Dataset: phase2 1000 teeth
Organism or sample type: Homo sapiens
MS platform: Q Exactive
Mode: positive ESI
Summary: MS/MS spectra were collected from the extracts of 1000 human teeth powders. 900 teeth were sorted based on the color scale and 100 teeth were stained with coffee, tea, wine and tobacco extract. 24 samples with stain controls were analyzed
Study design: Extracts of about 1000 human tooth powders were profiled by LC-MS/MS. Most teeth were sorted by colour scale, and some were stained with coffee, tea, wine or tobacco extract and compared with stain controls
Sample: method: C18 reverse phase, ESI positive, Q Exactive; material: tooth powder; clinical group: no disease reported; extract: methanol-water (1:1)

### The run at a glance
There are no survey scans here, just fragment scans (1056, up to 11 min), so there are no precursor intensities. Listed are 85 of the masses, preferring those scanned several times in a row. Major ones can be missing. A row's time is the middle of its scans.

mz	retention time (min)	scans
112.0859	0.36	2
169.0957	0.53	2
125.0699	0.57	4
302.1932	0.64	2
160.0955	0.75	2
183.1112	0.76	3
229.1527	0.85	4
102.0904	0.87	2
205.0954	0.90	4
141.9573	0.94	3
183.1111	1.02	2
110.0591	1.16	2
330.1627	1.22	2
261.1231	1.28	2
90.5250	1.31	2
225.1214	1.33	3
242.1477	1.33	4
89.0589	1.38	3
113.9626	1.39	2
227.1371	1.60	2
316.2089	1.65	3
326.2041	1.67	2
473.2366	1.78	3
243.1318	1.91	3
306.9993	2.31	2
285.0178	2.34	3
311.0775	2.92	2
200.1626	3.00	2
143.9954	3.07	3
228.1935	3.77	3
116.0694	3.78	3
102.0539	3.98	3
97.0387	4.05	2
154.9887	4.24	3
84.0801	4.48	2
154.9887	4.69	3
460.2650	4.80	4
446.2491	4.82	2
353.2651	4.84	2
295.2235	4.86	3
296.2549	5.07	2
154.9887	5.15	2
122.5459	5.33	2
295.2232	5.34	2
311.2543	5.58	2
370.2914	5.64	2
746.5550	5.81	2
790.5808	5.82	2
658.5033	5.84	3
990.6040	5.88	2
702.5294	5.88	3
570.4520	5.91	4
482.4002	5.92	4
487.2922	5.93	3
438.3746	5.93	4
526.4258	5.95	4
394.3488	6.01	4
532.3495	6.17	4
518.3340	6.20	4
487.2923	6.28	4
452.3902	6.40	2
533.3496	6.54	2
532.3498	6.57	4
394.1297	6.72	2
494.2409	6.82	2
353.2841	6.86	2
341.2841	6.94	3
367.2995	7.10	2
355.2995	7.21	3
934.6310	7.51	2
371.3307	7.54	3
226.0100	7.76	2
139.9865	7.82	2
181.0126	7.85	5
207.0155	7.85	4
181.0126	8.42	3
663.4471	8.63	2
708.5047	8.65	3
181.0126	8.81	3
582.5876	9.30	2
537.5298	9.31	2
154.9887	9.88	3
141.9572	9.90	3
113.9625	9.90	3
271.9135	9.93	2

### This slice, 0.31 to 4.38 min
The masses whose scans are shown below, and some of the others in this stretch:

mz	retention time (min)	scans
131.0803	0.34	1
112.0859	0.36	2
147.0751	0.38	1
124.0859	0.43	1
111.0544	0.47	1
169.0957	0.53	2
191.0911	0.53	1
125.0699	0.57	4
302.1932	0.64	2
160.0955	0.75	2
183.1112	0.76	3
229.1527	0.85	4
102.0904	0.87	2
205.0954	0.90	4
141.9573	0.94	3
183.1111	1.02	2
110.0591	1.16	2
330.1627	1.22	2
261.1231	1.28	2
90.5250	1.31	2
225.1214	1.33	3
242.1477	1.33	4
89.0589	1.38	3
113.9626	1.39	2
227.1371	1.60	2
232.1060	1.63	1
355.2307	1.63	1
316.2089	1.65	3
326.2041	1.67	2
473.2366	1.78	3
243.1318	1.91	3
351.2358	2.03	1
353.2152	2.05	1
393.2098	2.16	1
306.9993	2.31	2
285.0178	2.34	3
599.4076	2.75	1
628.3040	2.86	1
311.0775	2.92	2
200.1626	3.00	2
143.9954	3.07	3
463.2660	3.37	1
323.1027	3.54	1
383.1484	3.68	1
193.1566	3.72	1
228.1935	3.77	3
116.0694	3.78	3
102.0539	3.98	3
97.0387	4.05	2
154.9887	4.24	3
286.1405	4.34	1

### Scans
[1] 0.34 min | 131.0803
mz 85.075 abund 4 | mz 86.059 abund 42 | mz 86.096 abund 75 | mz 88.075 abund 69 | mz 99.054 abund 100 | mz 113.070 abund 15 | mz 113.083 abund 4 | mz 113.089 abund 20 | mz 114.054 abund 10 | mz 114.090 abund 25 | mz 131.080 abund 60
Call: Likely formula C5H10N2O2 ([M+H]+, ion C5H11N2O2+).
Peaks: m/z 86.059 C4H8NO+ (CH3NO lost) | m/z 88.075 C4H10NO+ (HNCO lost) | m/z 99.054 C4H7N2O+ (CH4O lost) | m/z 113.070 C5H9N2O+ (H2O lost) | m/z 114.054 C5H8NO2+ (NH3 lost) | m/z 131.080 C5H11N2O2+ precursor
Possible structures for C5H10N2O2 [M+H]+ (probability): 4-methoxy-1,3-diazinan-2-one, COC1CCNC(=O)N1 0.07 | 4-(methoxymethyl)imidazolidin-2-one, COCC1CNC(=O)N1 0.05 | COC1NC(=O)NC1C (in silico) 0.05 | none of these 0.83

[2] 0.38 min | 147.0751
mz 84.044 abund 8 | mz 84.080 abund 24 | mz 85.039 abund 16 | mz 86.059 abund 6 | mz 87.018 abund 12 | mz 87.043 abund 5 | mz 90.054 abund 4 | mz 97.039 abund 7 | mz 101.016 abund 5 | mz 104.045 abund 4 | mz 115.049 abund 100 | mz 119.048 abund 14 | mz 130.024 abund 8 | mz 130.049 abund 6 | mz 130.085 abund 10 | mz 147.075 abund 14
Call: Likely formula C5H10N2O3 ([M+H]+, ion C5H11N2O3+).
Peaks: m/z 84.044 C4H6NO+ (CH5NO2 lost) | m/z 85.039 C3H5N2O+ (C2H6O2 lost) | m/z 86.059 C4H8NO+ (CH3NO2 lost) | m/z 87.018 C2H3N2O2+ (C3H8O lost) | m/z 97.039 C4H5N2O+ | m/z 115.049 C4H7N2O2+ (CH4O lost) | m/z 130.049 C5H8NO3+ (NH3 lost) | m/z 147.075 C5H11N2O3+ precursor

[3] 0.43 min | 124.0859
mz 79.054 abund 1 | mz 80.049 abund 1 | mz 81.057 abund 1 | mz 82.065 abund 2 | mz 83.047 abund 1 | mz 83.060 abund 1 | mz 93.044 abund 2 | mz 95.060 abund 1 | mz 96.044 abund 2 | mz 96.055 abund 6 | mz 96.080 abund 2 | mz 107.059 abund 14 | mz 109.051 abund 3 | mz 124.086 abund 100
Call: Ion formula C6H10N3+; adduct and structure open.
Peaks: m/z 80.049 C5H6N+ (CH4N2 lost) | m/z 82.065 C5H8N+ (CH2N2 lost) | m/z 83.060 C4H7N2+ (C2H3N lost) | m/z 93.044 C5H5N2+ (CH5N lost) | m/z 96.055 C4H6N3+ (C2H4 lost) | m/z 107.059 C6H7N2+ (NH3 lost) | m/z 124.086 C6H10N3+ precursor

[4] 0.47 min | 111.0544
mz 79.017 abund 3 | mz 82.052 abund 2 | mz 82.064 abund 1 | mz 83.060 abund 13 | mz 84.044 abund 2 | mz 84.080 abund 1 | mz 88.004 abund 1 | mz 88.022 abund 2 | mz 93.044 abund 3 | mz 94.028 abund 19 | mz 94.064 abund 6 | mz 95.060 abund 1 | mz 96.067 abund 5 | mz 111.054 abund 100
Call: Likely formula C5H6N2O ([M+H]+, ion C5H7N2O+).
Peaks: m/z 83.060 C4H7N2+ (CO lost) | m/z 84.044 C4H6NO+ (HCN lost) | m/z 93.044 C5H5N2+ (H2O lost) | m/z 94.028 C5H4NO+ (NH3 lost) | m/z 111.054 C5H7N2O+ precursor
Possible structures for C5H6N2O [M+H]+ (probability): 2-amino-3-hydroxypyridine, Nc1ncccc1O 0.17 | none of these 0.83

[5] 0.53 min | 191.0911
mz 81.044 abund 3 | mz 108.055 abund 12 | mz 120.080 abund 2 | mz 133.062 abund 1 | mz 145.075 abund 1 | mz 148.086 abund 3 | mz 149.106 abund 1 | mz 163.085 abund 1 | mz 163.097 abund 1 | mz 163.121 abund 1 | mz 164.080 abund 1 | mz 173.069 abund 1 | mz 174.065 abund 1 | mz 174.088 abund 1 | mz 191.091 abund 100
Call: Likely formula C9H10N4O ([M+H]+, ion C9H11N4O+).
Peaks: m/z 81.044 C4H5N2+ | m/z 108.055 C5H6N3+ (C4H5NO lost) | m/z 120.080 C8H10N+ (CHN3O lost) | m/z 148.086 C8H10N3+ (HNCO lost) | m/z 163.097 C8H11N4+ (CO lost) | m/z 164.080 C8H10N3O+ (HCN lost) | m/z 174.065 C9H8N3O+ (NH3 lost) | m/z 191.091 C9H11N4O+ precursor

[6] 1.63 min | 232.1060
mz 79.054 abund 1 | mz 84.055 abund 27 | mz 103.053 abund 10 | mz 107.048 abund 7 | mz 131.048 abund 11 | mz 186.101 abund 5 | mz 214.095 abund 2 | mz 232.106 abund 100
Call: Likely formula C12H13N3O2 ([M+H]+, ion C12H14N3O2+).
Peaks: m/z 79.054 C6H7+ | m/z 84.055 C3H6N3+ | m/z 103.053 C8H7+ | m/z 107.048 C7H7O+ | m/z 131.048 C9H7O+ | m/z 186.101 C11H12N3+ (CH2O2 lost) | m/z 214.095 C12H12N3O+ (H2O lost) | m/z 232.106 C12H14N3O2+ precursor

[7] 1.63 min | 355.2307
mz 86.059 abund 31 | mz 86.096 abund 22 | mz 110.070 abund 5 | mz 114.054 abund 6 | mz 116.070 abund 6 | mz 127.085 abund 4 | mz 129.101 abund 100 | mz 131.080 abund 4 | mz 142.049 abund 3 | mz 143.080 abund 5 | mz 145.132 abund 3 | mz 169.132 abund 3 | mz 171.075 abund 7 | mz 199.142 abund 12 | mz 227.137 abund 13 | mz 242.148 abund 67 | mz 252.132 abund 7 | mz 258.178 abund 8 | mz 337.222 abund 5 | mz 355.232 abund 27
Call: Likely formula C17H30N4O4 ([M+H]+, ion C17H31N4O4+).
Peaks: m/z 86.059 C4H8NO+ | m/z 86.096 C5H12N+ | m/z 110.070 C5H8N3+ | m/z 114.054 C5H8NO2+ | m/z 116.070 C5H10NO2+ | m/z 127.085 C6H11N2O+ | m/z 129.101 C6H13N2O+ | m/z 131.080 C5H11N2O2+ | m/z 143.080 C6H11N2O2+ | m/z 171.075 C7H11N2O3+ | m/z 199.142 C10H19N2O2+ | m/z 227.137 C11H19N2O3+ | m/z 242.148 C11H20N3O3+ | m/z 252.132 C12H18N3O3+ | m/z 258.178 C12H24N3O3+ (C5H7NO lost) | m/z 337.222 C17H29N4O3+ (H2O lost) | m/z 355.232 C17H31N4O4+ precursor

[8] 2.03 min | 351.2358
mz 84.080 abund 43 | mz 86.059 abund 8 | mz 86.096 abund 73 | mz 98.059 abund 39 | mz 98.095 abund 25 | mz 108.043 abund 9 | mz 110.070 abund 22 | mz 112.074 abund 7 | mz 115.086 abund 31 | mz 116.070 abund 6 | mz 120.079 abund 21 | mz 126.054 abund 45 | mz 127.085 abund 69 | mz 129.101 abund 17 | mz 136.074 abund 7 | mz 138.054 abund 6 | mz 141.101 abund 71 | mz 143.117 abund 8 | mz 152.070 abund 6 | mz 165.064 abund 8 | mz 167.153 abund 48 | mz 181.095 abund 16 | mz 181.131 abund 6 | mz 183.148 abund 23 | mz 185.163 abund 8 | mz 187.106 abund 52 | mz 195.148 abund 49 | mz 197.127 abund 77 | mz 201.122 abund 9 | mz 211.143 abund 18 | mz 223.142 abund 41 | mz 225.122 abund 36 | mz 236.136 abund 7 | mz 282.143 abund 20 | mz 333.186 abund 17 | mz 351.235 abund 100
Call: Candidate ion formulas, none certain: C18H31N4O3+ 0.62. The first would be C18H30N4O3 as [M+H]+. If C18H31N4O3+: peaks explained: 236.136 C12H18N3O2+, 225.122 C11H17N2O3+, 223.142 C12H19N2O2+, 211.143 C11H19N2O2+, 201.122 C9H17N2O3+, 197.127 C10H17N2O2+, 195.148 C11H19N2O+, 187.106 C8H15N2O3+, 185.163 C10H21N2O+, 183.148 C10H19N2O+, 181.131 C10H17N2O+, 181.095 C9H13N2O2+, 167.153 C10H19N2+, 165.064 C8H9N2O2+, 152.070 C8H10NO2+, 143.117 C7H15N2O+, 141.101 C7H13N2O+, 138.054 C7H8NO2+, 136.074 C8H10NO+, 129.101 C6H13N2O+, 127.085 C6H11N2O+, 126.054 C6H8NO2+, 120.079 C8H10N+, 116.070 C5H10NO2+, 115.086 C5H11N2O+, 110.070 C5H8N3+, 108.043 C6H6NO+, 98.095 C6H12N+, 98.059 C5H8NO+, 86.096 C5H12N+, 86.059 C4H8NO+, 84.080 C5H10N+. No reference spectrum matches.

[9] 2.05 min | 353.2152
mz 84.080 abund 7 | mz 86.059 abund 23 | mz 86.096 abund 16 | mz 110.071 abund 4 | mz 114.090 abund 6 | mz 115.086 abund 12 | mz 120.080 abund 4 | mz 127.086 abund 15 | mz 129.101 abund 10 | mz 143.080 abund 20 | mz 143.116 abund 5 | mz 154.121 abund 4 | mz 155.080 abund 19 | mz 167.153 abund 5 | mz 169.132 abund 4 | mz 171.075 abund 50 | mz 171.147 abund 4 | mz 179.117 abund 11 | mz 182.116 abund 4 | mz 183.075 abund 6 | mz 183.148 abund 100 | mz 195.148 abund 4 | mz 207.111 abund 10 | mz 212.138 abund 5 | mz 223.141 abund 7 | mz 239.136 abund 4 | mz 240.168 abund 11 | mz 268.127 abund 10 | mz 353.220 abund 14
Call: Likely formula C17H28N4O4 ([M+H]+, ion C17H29N4O4+).
Peaks: m/z 84.080 C5H10N+ | m/z 86.059 C4H8NO+ | m/z 86.096 C5H12N+ | m/z 114.090 C6H12NO+ | m/z 115.086 C5H11N2O+ | m/z 120.080 C8H10N+ | m/z 127.086 C6H11N2O+ | m/z 129.101 C6H13N2O+ | m/z 143.080 C6H11N2O2+ | m/z 143.116 C7H15N2O+ | m/z 154.121 C9H16NO+ | m/z 155.080 C7H11N2O2+ | m/z 167.153 C10H19N2+ | m/z 171.075 C7H11N2O3+ | m/z 179.117 C10H15N2O+ | m/z 183.075 C8H11N2O3+ | m/z 183.148 C10H19N2O+ | m/z 207.111 C11H15N2O2+ | m/z 212.138 C10H18N3O2+ | m/z 223.141 C12H19N2O2+ | m/z 240.168 C12H22N3O2+ | m/z 268.127 C12H18N3O4+ (C5H11N lost)

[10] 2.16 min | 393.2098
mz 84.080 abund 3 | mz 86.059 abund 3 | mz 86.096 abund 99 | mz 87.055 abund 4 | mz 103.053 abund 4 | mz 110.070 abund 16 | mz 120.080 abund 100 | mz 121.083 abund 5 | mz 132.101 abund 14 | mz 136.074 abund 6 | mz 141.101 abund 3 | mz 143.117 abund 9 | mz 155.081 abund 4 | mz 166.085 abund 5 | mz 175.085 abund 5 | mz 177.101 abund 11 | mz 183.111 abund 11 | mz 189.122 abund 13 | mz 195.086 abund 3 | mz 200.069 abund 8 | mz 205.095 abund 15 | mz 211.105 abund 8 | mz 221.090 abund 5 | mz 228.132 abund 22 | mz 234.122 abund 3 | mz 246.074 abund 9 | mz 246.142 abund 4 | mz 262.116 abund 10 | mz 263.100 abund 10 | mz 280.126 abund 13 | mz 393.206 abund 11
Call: Likely formula C19H28N4O5 ([M+H]+, ion C19H29N4O5+).
Peaks: m/z 86.096 C5H12N+ | m/z 110.070 C5H8N3+ | m/z 120.080 C8H10N+ | m/z 132.101 C6H14NO2+ | m/z 136.074 C8H10NO+ | m/z 143.117 C7H15N2O+ | m/z 166.085 C9H12NO2+ | m/z 175.085 C10H11N2O+ | m/z 177.101 C10H13N2O+ | m/z 183.111 C9H15N2O2+ | m/z 189.122 C8H17N2O3+ | m/z 200.069 C12H10NO2+ | m/z 205.095 C11H13N2O2+ | m/z 211.105 C10H15N2O3+ | m/z 221.090 C11H13N2O3+ | m/z 228.132 C10H18N3O3+ | m/z 246.074 C13H12NO4+ | m/z 246.142 C10H20N3O4+ | m/z 262.116 C13H16N3O3+ | m/z 263.100 C13H15N2O4+ | m/z 280.126 C13H18N3O4+ | m/z 393.206 C19H29N4O5+ precursor

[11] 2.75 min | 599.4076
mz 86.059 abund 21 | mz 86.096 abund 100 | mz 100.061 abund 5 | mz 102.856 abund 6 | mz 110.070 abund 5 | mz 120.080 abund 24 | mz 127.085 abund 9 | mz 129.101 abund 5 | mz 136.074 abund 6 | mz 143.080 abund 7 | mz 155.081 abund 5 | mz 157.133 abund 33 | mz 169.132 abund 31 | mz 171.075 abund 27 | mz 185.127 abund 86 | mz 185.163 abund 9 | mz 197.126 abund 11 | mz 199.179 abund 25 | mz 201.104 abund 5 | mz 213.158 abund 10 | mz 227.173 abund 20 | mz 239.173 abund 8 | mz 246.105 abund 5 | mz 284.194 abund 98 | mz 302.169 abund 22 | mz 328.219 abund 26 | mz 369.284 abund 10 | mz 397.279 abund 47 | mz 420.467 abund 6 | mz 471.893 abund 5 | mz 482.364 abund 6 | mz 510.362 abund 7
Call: Likely formula C29H54N6O7 ([M+H]+, ion C29H55N6O7+).
Peaks: m/z 86.059 C4H8NO+ | m/z 86.096 C5H12N+ | m/z 110.070 C5H8N3+ | m/z 120.080 C8H10N+ | m/z 127.085 C6H11N2O+ | m/z 129.101 C6H13N2O+ | m/z 136.074 C8H10NO+ | m/z 143.080 C6H11N2O2+ | m/z 155.081 C7H11N2O2+ | m/z 157.133 C8H17N2O+ | m/z 169.132 C9H17N2O+ | m/z 171.075 C7H11N2O3+ | m/z 185.127 C9H17N2O2+ | m/z 185.163 C10H21N2O+ | m/z 197.126 C10H17N2O2+ | m/z 199.179 C11H23N2O+ | m/z 213.158 C11H21N2O2+ | m/z 227.173 C12H23N2O2+ | m/z 239.173 C13H23N2O2+ | m/z 284.194 C14H26N3O3+ | m/z 302.169 C13H24N3O5+ | m/z 328.219 C16H30N3O4+ | m/z 369.284 C19H37N4O3+

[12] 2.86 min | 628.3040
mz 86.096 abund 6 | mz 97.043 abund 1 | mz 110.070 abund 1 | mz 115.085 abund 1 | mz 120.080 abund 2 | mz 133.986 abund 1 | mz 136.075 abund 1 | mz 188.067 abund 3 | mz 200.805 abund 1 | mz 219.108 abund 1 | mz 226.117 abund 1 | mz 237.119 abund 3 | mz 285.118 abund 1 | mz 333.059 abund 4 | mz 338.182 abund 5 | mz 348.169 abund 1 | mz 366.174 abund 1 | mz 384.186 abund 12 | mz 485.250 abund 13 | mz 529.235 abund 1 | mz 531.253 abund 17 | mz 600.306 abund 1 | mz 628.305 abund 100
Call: Likely formula C33H43N5O6 ([M+Na]+, ion C33H43N5NaO6+).
Peaks: m/z 86.096 C5H12N+ | m/z 110.070 C5H8N3+ | m/z 115.085 C5H11N2O+ | m/z 120.080 C8H10N+ | m/z 136.075 C8H10NO+ | m/z 188.067 C9H11NNaO2+ | m/z 219.108 C10H16N2NaO2+ | m/z 237.119 C10H18N2NaO3+ | m/z 333.059 C17H9N4O4+ | m/z 338.182 C18H25N3NaO2+ | m/z 348.169 C24H23NNa+ | m/z 384.186 C19H27N3NaO4+ | m/z 531.253 C28H36N4NaO5+ (C5H7NO lost) | m/z 628.305 C33H43N5NaO6+ precursor
Possible structures for C33H43N5O6 [M+Na]+ (probability): CC(C)C(N)C(=O)N1CCCC1C(=O)NC(Cc1ccccc1)C(=O)NC(Cc1ccccc1)C(=O)N1CCCC1C(=O)O (in silico) 0.15 | CC=C(NC(=O)C(N)C(C)CC)C(=O)NC(Cc1ccccc1)C(=O)NC(Cc1ccccc1)C(=O)N1CCCC1C(=O)O (in silico) 0.03 | none of these 0.82

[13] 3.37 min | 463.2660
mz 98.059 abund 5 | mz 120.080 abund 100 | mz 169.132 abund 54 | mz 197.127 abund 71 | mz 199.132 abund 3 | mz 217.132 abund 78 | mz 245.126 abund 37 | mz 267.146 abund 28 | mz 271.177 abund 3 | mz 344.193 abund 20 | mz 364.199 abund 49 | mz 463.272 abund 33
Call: Ion formula C27H35N4O3+; adduct and structure open.
Peaks: m/z 98.059 C5H8NO+ | m/z 120.080 C8H10N+ | m/z 169.132 C9H17N2O+ | m/z 197.127 C10H17N2O2+ | m/z 217.132 C13H17N2O+ | m/z 245.126 C14H17N2O2+ | m/z 267.146 C17H19N2O+ | m/z 344.193 C19H26N3O3+ | m/z 364.199 C22H26N3O2+ (C5H9NO lost) | m/z 463.272 C27H35N4O3+ precursor
Possible structures for C27H34N4O3 [M+H]+ (probability): CC(C)C(N)C(=O)N1CCCC1C(=O)NC(Cc1ccccc1)C(=O)N1CCc2ccccc21 (in silico) 0.15 | none of these 0.85

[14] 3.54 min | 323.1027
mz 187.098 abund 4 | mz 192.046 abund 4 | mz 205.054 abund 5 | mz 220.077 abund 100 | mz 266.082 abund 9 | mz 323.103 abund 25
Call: Likely formula C15H18N2O4S ([M+H]+, ion C15H19N2O4S+).
Peaks: m/z 220.077 C12H14NOS+ | m/z 266.082 C13H16NO3S+ (C2H3NO lost) | m/z 323.103 C15H19N2O4S+ precursor

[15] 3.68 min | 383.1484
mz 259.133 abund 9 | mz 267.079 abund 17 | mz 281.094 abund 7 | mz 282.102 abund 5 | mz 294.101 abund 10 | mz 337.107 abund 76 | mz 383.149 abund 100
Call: Likely formula C22H23ClN2O2 ([M+H]+, ion C22H24ClN2O2+). Likely class: Benzazepines.
Peaks: m/z 259.133 C19H17N+• | m/z 267.079 C17H14ClN+• | m/z 282.102 C18H17ClN+ | m/z 294.101 C19H17ClN+ (C3H7NO2 lost) | m/z 337.107 C20H18ClN2O+ (C2H6O lost) | m/z 383.149 C22H24ClN2O2+ precursor

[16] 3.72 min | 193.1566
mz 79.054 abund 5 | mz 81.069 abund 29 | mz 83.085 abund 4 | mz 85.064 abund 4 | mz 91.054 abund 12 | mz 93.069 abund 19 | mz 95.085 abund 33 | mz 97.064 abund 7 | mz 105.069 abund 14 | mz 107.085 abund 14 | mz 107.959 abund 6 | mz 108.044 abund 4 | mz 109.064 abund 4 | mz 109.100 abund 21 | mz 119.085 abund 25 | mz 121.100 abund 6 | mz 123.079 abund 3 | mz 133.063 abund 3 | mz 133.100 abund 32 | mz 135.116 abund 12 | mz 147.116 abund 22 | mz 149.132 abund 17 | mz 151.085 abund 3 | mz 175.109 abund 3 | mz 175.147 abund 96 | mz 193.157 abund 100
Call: Ion formula C13H21O+; adduct and structure open. May be an in-source fragment.
Peaks: m/z 79.054 C6H7+ | m/z 81.069 C6H9+ | m/z 83.085 C6H11+ | m/z 85.064 C5H9O+ | m/z 91.054 C7H7+ | m/z 93.069 C7H9+ | m/z 95.085 C7H11+ (C6H10O lost) | m/z 97.064 C6H9O+ (C7H12 lost) | m/z 105.069 C8H9+ (C5H12O lost) | m/z 107.085 C8H11+ (C5H10O lost) | m/z 109.064 C7H9O+ (C6H12 lost) | m/z 109.100 C8H13+ (C5H8O lost) | m/z 119.085 C9H11+ (C4H10O lost) | m/z 121.100 C9H13+ (C4H8O lost) | m/z 133.100 C10H13+ (C3H8O lost) | m/z 135.116 C10H15+ (C3H6O lost) | m/z 147.116 C11H15+ (C2H6O lost) | m/z 149.132 C11H17+ (C2H4O lost) | m/z 175.147 C13H19+ (H2O lost) | m/z 193.157 C13H21O+ precursor

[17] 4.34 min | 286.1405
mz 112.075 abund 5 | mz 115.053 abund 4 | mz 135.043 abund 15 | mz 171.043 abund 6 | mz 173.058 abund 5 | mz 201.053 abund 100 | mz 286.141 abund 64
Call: Ion formula C17H20NO3+; adduct and structure open. Likely class: Benzodioxoles.
Peaks: m/z 112.075 C6H10NO+ | m/z 115.053 C9H7+ | m/z 135.043 C8H7O2+ | m/z 171.043 C11H7O2+ | m/z 173.058 C11H9O2+ | m/z 201.053 C12H9O3+ (C5H11N lost) | m/z 286.141 C17H20NO3+ precursor

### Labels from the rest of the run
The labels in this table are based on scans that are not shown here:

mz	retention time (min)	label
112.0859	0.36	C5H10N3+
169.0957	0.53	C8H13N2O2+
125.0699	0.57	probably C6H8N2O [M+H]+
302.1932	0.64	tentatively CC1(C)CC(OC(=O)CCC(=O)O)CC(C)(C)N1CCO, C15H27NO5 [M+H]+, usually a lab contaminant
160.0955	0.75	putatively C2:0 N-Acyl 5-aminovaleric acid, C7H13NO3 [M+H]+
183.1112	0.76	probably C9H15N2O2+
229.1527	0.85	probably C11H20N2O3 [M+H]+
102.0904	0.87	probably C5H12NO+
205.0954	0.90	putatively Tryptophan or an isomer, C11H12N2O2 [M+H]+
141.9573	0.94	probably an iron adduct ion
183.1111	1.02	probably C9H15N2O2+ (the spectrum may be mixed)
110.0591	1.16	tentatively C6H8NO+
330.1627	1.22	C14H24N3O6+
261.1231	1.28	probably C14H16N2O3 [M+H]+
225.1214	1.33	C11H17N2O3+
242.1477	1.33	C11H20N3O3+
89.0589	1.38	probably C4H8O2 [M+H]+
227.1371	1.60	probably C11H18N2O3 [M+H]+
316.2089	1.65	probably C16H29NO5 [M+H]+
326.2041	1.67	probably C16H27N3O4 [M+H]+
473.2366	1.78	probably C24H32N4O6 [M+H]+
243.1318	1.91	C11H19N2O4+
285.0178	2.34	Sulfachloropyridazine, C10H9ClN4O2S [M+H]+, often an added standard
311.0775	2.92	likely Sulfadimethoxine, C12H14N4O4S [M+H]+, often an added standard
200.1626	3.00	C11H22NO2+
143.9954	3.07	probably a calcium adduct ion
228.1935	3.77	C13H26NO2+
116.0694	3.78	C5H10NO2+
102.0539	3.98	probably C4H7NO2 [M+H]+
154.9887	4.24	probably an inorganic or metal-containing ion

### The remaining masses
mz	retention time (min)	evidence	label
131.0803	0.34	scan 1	probably C5H10N2O2 [M+H]+
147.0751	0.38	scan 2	probably C5H10N2O3 [M+H]+
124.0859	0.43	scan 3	C6H10N3+
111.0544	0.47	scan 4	probably C5H6N2O [M+H]+
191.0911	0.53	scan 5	probably C9H10N4O [M+H]+
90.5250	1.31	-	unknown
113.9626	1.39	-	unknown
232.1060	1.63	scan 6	probably C12H13N3O2 [M+H]+
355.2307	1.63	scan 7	probably C17H30N4O4 [M+H]+
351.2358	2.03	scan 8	unknown
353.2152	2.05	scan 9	probably C17H28N4O4 [M+H]+
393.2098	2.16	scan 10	probably C19H28N4O5 [M+H]+
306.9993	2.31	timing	probably [M+Na]+ of the molecule that gives 285.0178 (Sulfachloropyridazine), often an added standard
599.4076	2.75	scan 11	probably C29H54N6O7 [M+H]+
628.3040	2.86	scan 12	probably C33H43N5O6 [M+Na]+
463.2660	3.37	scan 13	C27H35N4O3+
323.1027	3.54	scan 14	probably C15H18N2O4S [M+H]+
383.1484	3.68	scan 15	probably C22H23ClN2O2 [M+H]+
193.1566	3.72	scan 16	C13H21O+
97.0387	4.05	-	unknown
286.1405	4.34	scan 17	C17H20NO3+

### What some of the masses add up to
- At 2.34 min, 2 masses probably come from one molecule, Sulfachloropyridazine (C10H9ClN4O2S), often an added standard: 285.0178 [M+H]+ and 306.9993 [M+Na]+.